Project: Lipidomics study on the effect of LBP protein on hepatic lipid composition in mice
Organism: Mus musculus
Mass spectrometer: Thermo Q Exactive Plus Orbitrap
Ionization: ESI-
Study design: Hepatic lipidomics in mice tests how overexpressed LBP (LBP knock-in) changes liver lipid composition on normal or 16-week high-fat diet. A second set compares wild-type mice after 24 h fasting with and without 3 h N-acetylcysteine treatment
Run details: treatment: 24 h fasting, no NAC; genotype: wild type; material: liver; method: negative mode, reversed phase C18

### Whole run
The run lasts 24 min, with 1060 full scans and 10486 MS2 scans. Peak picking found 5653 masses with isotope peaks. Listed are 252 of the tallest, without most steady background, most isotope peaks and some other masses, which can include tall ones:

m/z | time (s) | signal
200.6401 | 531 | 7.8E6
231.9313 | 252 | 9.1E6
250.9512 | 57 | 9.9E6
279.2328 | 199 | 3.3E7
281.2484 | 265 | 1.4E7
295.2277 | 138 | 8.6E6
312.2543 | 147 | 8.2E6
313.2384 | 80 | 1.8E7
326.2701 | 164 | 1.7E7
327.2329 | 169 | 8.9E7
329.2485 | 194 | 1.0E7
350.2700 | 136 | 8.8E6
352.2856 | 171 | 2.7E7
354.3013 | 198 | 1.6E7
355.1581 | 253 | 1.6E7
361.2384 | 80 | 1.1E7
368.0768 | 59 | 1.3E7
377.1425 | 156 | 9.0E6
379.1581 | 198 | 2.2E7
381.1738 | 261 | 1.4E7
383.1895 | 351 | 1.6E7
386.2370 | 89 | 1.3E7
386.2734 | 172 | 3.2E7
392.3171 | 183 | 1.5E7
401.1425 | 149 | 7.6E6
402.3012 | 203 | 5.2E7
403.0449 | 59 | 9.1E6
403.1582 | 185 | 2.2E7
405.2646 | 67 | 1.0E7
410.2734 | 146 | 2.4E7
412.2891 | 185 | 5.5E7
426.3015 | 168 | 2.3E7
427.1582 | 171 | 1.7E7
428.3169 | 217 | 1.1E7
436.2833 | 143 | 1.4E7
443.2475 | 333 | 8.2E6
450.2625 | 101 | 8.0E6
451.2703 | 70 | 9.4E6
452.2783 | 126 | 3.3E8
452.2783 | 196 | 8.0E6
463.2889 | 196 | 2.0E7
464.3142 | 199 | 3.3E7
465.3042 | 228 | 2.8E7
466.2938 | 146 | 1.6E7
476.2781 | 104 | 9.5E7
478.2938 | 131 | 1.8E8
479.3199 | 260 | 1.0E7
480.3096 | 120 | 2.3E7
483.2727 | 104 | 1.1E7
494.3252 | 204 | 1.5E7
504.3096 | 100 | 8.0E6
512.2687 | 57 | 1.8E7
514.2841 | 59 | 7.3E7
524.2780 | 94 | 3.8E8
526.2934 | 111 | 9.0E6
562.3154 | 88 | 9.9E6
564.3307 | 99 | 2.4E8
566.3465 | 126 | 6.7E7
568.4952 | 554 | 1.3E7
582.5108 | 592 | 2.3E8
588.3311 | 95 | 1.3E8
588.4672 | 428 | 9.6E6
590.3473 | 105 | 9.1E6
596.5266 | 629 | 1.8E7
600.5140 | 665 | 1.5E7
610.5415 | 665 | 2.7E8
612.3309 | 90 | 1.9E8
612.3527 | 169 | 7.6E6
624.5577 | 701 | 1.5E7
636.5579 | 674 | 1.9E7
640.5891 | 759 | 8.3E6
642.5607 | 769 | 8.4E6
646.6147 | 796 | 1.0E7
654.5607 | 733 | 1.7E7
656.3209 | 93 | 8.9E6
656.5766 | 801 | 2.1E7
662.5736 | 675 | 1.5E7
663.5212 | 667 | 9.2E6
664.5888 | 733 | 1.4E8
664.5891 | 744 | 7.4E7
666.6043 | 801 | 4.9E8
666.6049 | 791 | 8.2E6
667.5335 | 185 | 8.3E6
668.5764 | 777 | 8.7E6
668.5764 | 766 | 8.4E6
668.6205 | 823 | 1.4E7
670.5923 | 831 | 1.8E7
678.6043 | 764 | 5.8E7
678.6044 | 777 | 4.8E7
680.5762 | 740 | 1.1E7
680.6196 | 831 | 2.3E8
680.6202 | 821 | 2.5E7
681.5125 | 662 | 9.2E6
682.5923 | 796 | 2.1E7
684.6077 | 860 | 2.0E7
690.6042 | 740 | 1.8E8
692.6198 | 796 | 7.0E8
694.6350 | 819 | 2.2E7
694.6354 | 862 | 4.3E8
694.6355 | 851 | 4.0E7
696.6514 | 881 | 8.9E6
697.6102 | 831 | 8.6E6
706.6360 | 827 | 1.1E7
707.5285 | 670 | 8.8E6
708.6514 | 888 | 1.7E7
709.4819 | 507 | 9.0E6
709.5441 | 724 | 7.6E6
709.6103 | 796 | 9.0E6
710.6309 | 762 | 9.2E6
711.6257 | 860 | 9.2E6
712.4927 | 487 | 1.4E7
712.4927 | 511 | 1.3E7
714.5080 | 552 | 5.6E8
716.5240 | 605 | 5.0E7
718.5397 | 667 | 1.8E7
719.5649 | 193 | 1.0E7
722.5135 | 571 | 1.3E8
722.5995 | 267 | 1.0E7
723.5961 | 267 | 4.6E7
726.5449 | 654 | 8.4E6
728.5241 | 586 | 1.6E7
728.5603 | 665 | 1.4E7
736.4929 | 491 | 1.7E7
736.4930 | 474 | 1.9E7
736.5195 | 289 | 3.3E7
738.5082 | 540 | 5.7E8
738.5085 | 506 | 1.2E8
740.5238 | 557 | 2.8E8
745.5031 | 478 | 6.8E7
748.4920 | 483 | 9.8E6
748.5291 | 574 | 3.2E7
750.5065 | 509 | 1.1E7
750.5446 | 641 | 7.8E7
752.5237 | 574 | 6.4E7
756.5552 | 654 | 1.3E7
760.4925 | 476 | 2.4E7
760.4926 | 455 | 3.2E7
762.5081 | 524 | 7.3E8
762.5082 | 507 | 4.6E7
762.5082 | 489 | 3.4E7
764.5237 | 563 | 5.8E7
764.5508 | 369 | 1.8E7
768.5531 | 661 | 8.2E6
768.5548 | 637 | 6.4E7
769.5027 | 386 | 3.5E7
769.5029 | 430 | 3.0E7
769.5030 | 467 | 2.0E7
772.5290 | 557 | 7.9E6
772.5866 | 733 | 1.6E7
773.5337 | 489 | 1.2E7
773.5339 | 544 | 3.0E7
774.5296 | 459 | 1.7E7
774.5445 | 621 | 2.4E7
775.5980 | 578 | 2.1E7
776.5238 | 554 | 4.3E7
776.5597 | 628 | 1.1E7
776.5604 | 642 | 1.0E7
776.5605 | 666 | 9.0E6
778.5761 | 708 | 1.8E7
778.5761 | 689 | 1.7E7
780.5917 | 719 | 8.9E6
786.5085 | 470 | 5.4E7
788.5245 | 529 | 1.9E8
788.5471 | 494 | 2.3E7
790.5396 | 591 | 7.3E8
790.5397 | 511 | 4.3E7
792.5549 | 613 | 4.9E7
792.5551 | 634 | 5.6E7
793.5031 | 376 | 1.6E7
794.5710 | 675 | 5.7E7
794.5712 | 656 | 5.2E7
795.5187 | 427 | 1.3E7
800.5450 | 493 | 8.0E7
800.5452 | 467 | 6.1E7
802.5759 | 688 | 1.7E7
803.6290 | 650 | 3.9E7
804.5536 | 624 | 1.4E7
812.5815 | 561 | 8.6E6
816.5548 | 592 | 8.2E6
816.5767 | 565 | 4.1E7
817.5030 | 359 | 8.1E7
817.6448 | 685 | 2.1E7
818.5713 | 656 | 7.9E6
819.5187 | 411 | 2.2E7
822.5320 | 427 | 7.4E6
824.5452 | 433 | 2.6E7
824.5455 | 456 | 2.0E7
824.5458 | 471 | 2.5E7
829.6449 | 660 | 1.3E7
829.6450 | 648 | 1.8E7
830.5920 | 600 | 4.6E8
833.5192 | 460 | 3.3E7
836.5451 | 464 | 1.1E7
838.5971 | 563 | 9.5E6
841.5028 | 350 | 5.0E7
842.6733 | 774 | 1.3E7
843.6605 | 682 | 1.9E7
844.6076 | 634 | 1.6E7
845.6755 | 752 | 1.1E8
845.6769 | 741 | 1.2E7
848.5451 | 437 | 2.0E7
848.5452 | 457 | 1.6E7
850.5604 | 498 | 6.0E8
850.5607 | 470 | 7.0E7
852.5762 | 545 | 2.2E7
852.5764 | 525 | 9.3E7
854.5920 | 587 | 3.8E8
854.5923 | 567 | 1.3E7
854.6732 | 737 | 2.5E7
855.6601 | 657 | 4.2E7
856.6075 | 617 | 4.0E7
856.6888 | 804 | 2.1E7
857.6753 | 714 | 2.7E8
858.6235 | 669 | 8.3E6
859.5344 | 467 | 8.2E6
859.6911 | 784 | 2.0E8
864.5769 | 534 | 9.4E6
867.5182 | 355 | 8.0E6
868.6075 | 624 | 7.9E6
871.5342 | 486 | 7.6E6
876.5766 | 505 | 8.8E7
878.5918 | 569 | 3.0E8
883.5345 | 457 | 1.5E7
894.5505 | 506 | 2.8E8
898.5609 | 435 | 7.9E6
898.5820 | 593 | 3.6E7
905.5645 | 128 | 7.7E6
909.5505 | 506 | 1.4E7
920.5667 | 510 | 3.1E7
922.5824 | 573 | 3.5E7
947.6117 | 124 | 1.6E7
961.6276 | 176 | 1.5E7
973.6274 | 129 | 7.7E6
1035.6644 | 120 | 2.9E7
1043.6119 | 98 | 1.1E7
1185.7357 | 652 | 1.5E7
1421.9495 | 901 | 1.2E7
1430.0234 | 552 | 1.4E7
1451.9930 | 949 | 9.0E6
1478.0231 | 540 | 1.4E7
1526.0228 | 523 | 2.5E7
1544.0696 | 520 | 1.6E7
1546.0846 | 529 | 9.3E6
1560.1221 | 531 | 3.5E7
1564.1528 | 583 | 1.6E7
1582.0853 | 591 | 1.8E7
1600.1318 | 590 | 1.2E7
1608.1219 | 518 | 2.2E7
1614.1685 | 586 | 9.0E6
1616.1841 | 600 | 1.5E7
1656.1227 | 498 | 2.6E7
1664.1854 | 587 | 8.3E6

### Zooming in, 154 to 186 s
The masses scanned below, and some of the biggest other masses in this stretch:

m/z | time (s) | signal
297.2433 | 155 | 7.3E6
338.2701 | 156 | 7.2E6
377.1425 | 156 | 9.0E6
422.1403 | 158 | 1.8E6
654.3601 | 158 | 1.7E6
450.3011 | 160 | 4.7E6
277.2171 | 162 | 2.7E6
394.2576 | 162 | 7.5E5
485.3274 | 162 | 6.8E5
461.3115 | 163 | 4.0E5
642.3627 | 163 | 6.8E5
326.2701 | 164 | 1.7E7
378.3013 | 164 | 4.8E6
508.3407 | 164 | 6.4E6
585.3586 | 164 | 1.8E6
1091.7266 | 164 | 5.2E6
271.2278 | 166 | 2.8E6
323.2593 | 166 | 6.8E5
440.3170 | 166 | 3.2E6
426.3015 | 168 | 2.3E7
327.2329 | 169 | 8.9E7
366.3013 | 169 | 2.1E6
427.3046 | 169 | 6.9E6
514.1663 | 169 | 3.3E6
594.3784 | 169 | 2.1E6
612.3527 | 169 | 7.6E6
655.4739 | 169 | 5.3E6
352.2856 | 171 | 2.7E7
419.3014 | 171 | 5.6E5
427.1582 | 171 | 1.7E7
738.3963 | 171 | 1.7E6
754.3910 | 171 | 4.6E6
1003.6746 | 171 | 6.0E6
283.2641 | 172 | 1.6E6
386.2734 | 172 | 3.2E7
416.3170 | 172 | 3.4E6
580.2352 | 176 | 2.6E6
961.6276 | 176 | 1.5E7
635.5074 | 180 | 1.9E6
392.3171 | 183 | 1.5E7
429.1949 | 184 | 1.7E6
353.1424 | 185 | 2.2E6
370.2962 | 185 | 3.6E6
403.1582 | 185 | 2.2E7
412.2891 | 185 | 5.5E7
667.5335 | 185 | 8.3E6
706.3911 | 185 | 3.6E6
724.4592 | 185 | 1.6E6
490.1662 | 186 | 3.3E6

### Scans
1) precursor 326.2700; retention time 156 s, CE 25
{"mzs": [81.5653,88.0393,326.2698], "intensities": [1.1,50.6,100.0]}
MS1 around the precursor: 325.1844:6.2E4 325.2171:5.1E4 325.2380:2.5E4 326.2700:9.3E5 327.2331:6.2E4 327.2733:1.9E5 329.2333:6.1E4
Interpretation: Tentative composition C19H36NO3-. This scan alone may not settle the call.

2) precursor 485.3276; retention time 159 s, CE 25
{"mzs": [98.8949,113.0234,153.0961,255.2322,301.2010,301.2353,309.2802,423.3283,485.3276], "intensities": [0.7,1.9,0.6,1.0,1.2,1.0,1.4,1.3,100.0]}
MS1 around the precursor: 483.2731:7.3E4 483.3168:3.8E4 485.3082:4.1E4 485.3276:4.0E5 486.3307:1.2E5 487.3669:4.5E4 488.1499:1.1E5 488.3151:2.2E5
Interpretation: Tentative composition C30H45O5-.
Chance of each structure for C30H46O5 [M-H]-:
- Fomitellic acid b, CC(C)=CCCC(C)C1CCC2(C)C3=C(CCC12C)C1(C)C(O)CC(O)C(C)(C(=O)O)C1CC3=O: 22%
- CC1(C)CCC2(C(=O)O)C(O)CC3(C)C(C(=O)C=C4C5(C)CCC(O)C(C)(C)C5CCC43C)C2C1: 4%
- other: 74%
Peak formulas, by exact mass:
- 485.3276 = C30H45O5- precursor
- 309.2802 = C20H37O2-
- 301.2010 = C16H29O5-
- 255.2322 = C16H31O2-
- 113.0234 = C5H5O3-

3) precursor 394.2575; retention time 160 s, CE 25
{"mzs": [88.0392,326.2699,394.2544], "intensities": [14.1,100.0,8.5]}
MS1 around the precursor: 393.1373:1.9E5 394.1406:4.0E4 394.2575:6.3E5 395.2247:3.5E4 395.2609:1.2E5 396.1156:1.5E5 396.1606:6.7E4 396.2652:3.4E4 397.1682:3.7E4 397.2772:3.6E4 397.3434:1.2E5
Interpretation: Tentatively Ala-C16:0, CCCCCCCCCCCCCCCC(=O)NC(C)C(=O)O or a related isomer (C19H37NO3, [M-H+HCOONa]-). This ion alone may not settle the call.
Peak formulas, by exact mass:
- 394.2544 = C20H37NNaO5- precursor
- 326.2699 = C19H36NO3-

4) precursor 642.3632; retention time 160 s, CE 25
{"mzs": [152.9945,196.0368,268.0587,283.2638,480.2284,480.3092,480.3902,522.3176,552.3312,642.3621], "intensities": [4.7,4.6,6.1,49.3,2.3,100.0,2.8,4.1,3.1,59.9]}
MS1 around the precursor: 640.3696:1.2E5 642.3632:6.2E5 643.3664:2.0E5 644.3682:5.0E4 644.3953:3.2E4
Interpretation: Likely formula C29H58NO12P ([M-H]-, ion C29H57NO12P-). Likely class: Glycerophospholipids.
Chance of each structure for C29H58NO12P [M-H]-:
- CCCCCCCCCCCCCCCCCC(=O)OCC(O)COP(=O)(O)OCCNCC1(O)OCC(O)C(O)C1O: 31%
- CCCCCCCCCCCCCCCCCC(=O)OC(CO)COP(=O)(O)OCCNCC1(O)OCC(O)C(O)C1O: 20%
- CCCCCCCCCCCCCCCCCC(=O)OC(COC1OC(CO)C(O)C(O)C1O)COP(=O)(O)OCCN (in silico): 3%
- CCCCCCCCCCCCCCCCCC(=O)OCC(O)COP(=O)(O)OCCNC1OC(CO)C(O)C(O)C1O (in silico): 3%
- other: 43%
Peak formulas, by exact mass:
- 642.3621 = C29H57NO12P- precursor
- 480.3092 = C23H47NO7P-
- 283.2638 = C18H35O2-
- 268.0587 = C8H15NO7P-

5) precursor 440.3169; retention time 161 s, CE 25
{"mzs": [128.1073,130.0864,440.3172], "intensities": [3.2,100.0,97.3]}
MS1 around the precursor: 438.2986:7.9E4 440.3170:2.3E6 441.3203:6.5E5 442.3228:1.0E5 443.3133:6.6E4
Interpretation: A weak lead: FA 22:6 amide of leucine, C28H43NO3, [M-H]-. This scan alone may not settle the call.
Peak formulas, by exact mass:
- 440.3172 = C28H42NO3- precursor
- 130.0864 = C6H12NO2-

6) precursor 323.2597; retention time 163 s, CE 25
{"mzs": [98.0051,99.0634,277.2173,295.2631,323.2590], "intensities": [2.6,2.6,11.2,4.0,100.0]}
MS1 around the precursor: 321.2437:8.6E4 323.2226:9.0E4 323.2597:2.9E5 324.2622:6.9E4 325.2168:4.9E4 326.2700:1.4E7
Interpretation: Likely formula C20H36O3 ([M-H]-, ion C20H35O3-).
Peak formulas, by exact mass:
- 323.2590 = C20H35O3- precursor
- 295.2631 = C19H35O2-
- 277.2173 = C18H29O2-

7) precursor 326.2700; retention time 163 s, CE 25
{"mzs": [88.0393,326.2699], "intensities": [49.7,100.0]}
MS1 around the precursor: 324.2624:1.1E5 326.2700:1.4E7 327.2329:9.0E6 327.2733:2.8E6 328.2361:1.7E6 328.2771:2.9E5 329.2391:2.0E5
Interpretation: Elutes with scan 3, and together they fit one molecule, C19H37NO3, as [M-H+HCOONa]- there and [M-H]- here. So this ion is probably C19H36NO3-.

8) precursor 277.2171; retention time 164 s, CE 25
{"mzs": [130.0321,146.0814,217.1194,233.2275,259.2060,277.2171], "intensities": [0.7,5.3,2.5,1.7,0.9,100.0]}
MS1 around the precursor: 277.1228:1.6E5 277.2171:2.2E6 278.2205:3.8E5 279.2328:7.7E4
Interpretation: Tentative composition C18H29O2-. This scan alone may not settle the call.

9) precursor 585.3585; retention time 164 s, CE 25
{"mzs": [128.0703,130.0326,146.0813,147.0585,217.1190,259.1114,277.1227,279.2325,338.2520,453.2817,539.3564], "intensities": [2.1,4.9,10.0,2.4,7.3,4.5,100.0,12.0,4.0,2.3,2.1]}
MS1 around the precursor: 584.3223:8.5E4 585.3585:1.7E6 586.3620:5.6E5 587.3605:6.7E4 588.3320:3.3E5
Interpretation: Tentative composition C30H53N2O7S-.
Peak formulas, by exact mass:
- 338.2520 = C20H36NOS-
- 279.2325 = C18H31O2-
- 259.1114 = C11H19N2O3S-
- 217.1190 = C9H17N2O4-
- 146.0813 = C6H12NO3-
- 130.0326 = C5H8NOS-

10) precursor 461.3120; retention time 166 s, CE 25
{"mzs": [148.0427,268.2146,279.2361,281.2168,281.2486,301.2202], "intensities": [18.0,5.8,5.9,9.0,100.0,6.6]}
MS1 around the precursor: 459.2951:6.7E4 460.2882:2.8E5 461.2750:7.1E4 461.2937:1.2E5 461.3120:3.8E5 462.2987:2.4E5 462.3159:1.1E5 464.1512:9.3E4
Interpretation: Tentative composition C24H45O8-.
Peak formulas, by exact mass:
- 281.2486 = C18H33O2-

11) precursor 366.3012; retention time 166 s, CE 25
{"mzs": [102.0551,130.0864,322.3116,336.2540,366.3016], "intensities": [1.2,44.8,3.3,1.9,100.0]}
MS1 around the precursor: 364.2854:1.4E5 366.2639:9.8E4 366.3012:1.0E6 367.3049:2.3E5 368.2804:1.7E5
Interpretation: Likely formula C22H41NO3 ([M-H]-, ion C22H40NO3-). This scan alone may not settle the call.
Peak formulas, by exact mass:
- 366.3016 = C22H40NO3- precursor
- 336.2540 = C20H34NO3-
- 322.3116 = C21H40NO-
- 130.0864 = C6H12NO2-

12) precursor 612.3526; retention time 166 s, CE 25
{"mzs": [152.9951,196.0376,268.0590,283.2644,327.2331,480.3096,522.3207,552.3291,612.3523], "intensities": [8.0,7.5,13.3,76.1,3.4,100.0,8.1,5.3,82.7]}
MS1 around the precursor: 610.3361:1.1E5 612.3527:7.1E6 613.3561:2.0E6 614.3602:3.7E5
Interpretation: Tentative composition C28H55NO11P-. This ion alone may not settle the call.
Peak formulas, by exact mass:
- 612.3523 = C28H55NO11P- precursor
- 552.3291 = C26H51NO9P-
- 522.3207 = C25H49NO8P-
- 480.3096 = C23H47NO7P-
- 283.2644 = C18H35O2-
- 268.0590 = C8H15NO7P-
- 196.0376 = C5H11NO5P-
- 152.9951 = C3H6O5P-

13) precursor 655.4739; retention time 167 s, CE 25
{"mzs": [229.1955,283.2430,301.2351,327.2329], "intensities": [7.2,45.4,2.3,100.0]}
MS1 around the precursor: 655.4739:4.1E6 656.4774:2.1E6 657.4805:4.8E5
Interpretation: Ion formula C44H63O4-; adduct and structure open. Likely class: Fatty Acyls.
Peak formulas, by exact mass:
- 327.2329 = C22H31O2-
- 283.2430 = C21H31-
- 229.1955 = C17H25-

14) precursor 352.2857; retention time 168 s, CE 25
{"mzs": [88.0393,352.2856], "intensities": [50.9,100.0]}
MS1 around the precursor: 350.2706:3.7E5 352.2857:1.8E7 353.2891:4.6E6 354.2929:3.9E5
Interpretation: Likely formula C21H39NO3 ([M-H]-, ion C21H38NO3-).

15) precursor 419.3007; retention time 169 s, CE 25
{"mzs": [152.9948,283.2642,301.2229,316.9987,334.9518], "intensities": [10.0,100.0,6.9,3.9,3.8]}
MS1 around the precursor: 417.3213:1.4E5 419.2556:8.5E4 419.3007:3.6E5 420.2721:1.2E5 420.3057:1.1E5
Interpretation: Tentative composition C22H43O7-.
Peak formulas, by exact mass:
- 283.2642 = C18H35O2-

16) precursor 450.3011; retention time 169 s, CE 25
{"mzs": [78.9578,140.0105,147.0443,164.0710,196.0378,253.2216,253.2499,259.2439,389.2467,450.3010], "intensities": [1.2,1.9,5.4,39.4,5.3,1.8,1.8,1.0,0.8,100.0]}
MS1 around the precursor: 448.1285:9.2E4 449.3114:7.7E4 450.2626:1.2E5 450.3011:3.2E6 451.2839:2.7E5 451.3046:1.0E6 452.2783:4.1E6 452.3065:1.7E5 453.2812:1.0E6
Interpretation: A weak lead: FA 20:4 amide of phenylalanine, C29H41NO3, [M-H]-. This scan alone may not settle the call.
Peak formulas, by exact mass:
- 450.3010 = C29H40NO3- precursor
- 164.0710 = C9H10NO2-
- 147.0443 = C9H7O2-

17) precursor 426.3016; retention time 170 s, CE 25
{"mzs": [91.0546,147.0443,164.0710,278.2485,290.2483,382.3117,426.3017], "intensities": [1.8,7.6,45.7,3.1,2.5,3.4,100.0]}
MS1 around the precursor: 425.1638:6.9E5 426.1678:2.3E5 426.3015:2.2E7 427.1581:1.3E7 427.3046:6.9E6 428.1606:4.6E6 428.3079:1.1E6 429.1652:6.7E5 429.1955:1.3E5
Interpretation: A weak lead: FA 18:2 amide of phenylalanine, C27H41NO3, [M-H]-.
Peak formulas, by exact mass:
- 426.3017 = C27H40NO3- precursor
- 382.3117 = C26H40NO-
- 290.2483 = C19H32NO-
- 278.2485 = C18H32NO-
- 164.0710 = C9H10NO2-
- 147.0443 = C9H7O2-

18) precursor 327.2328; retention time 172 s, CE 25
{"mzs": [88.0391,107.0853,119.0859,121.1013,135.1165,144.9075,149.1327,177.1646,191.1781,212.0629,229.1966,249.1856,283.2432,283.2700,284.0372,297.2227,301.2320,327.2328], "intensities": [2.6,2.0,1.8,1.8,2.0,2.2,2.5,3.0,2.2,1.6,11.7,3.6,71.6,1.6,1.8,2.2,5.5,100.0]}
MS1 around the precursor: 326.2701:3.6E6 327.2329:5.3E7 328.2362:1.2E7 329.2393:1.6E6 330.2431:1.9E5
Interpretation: Ion formula C22H31O2-; adduct and structure open. Possibly formed in the source.
Peak formulas, by exact mass:
- 327.2328 = C22H31O2- precursor
- 283.2432 = C21H31-
- 249.1856 = C16H25O2-
- 229.1966 = C17H25-
- 177.1646 = C13H21-

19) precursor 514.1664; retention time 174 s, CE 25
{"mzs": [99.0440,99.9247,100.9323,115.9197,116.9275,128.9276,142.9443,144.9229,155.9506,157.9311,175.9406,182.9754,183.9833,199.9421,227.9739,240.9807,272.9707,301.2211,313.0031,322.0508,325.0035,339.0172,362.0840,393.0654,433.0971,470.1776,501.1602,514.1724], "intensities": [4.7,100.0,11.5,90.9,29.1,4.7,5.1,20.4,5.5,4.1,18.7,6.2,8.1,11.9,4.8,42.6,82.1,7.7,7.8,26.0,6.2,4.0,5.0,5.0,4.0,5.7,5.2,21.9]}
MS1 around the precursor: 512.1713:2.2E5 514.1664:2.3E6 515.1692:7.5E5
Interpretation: Likely iron adduct ion: FeC18H38N2O9S-.

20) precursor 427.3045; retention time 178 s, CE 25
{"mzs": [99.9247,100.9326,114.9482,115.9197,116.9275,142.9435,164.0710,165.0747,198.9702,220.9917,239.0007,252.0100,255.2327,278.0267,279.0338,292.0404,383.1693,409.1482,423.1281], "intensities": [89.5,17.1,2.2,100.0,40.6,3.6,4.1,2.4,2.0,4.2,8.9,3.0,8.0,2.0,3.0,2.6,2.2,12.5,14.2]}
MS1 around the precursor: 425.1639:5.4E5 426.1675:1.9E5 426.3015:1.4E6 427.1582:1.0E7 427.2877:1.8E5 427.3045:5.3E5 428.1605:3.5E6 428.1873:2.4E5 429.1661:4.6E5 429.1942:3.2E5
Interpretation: Ion formula C27H40NO3-; adduct and structure open. What was isolated is the M+1 isotope of that ion. The spectrum may be mixed.

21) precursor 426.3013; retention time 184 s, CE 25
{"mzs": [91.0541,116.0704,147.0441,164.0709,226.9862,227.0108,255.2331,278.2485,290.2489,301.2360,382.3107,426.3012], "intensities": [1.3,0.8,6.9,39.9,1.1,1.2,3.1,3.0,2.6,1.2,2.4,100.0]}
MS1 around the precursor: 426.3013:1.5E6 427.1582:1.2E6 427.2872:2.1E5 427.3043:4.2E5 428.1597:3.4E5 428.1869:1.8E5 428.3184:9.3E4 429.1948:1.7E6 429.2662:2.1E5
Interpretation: A weak lead: FA 18:2 amide of phenylalanine, C27H41NO3, [M-H]-.
Peak formulas, by exact mass:
- 426.3012 = C27H40NO3- precursor
- 382.3107 = C26H40NO-
- 290.2489 = C19H32NO-
- 278.2485 = C18H32NO-
- 255.2331 = C16H31O2-
- 164.0709 = C9H10NO2-
- 147.0441 = C9H7O2-

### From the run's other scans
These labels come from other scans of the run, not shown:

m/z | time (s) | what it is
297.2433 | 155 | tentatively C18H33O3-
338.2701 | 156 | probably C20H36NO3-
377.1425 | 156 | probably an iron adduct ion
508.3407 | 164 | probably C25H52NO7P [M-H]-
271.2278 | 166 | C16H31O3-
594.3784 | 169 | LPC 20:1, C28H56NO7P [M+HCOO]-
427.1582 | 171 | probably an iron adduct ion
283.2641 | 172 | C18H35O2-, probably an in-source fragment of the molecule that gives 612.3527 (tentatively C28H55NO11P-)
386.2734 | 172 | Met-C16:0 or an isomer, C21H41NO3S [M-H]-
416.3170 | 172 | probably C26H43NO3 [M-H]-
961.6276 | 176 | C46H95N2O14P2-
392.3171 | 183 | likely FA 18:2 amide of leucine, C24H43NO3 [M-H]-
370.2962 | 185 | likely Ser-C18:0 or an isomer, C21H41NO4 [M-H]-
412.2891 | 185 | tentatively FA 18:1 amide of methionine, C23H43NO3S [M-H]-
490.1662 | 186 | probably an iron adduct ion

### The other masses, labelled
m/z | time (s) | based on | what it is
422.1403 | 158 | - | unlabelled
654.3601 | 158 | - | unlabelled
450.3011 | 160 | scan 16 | tentatively FA 20:4 amide of phenylalanine, C29H41NO3 [M-H]-
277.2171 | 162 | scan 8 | tentatively C18H29O2-
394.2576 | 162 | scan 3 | tentatively Ala-C16:0 or an isomer, C19H37NO3 [M-H+HCOONa]-
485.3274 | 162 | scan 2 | tentatively C30H45O5-
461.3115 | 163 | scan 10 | tentatively C24H45O8-
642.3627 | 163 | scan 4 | probably C29H58NO12P [M-H]-
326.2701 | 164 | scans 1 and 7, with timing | probably [M-H]- of the molecule that gives 394.2576 (tentatively Ala-C16:0 or an isomer)
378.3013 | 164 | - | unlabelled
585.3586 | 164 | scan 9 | tentatively C30H53N2O7S-
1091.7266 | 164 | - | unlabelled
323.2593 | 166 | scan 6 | probably C20H36O3 [M-H]-
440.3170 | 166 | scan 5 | tentatively FA 22:6 amide of leucine, C28H43NO3 [M-H]-
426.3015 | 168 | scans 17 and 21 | tentatively FA 18:2 amide of phenylalanine, C27H41NO3 [M-H]-
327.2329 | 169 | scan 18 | C22H31O2-
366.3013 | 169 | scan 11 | probably C22H41NO3 [M-H]-
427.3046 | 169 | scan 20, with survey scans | probably an isotope peak of 426.3015
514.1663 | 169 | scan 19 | probably an iron adduct ion
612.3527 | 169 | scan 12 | tentatively C28H55NO11P-
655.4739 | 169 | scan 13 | C44H63O4-
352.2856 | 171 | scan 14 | probably C21H39NO3 [M-H]-
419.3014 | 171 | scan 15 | tentatively C22H43O7-
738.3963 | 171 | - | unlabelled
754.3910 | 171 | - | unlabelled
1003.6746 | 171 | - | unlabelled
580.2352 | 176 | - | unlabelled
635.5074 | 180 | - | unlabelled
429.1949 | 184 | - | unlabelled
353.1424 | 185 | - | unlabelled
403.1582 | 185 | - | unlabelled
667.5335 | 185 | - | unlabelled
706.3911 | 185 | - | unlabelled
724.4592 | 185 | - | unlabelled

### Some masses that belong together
- At 162 s, 2 masses probably come from one molecule, tentatively Ala-C16:0 or an isomer (C19H37NO3): 394.2576 [M-H+HCOONa]- and 326.2701 [M-H]-.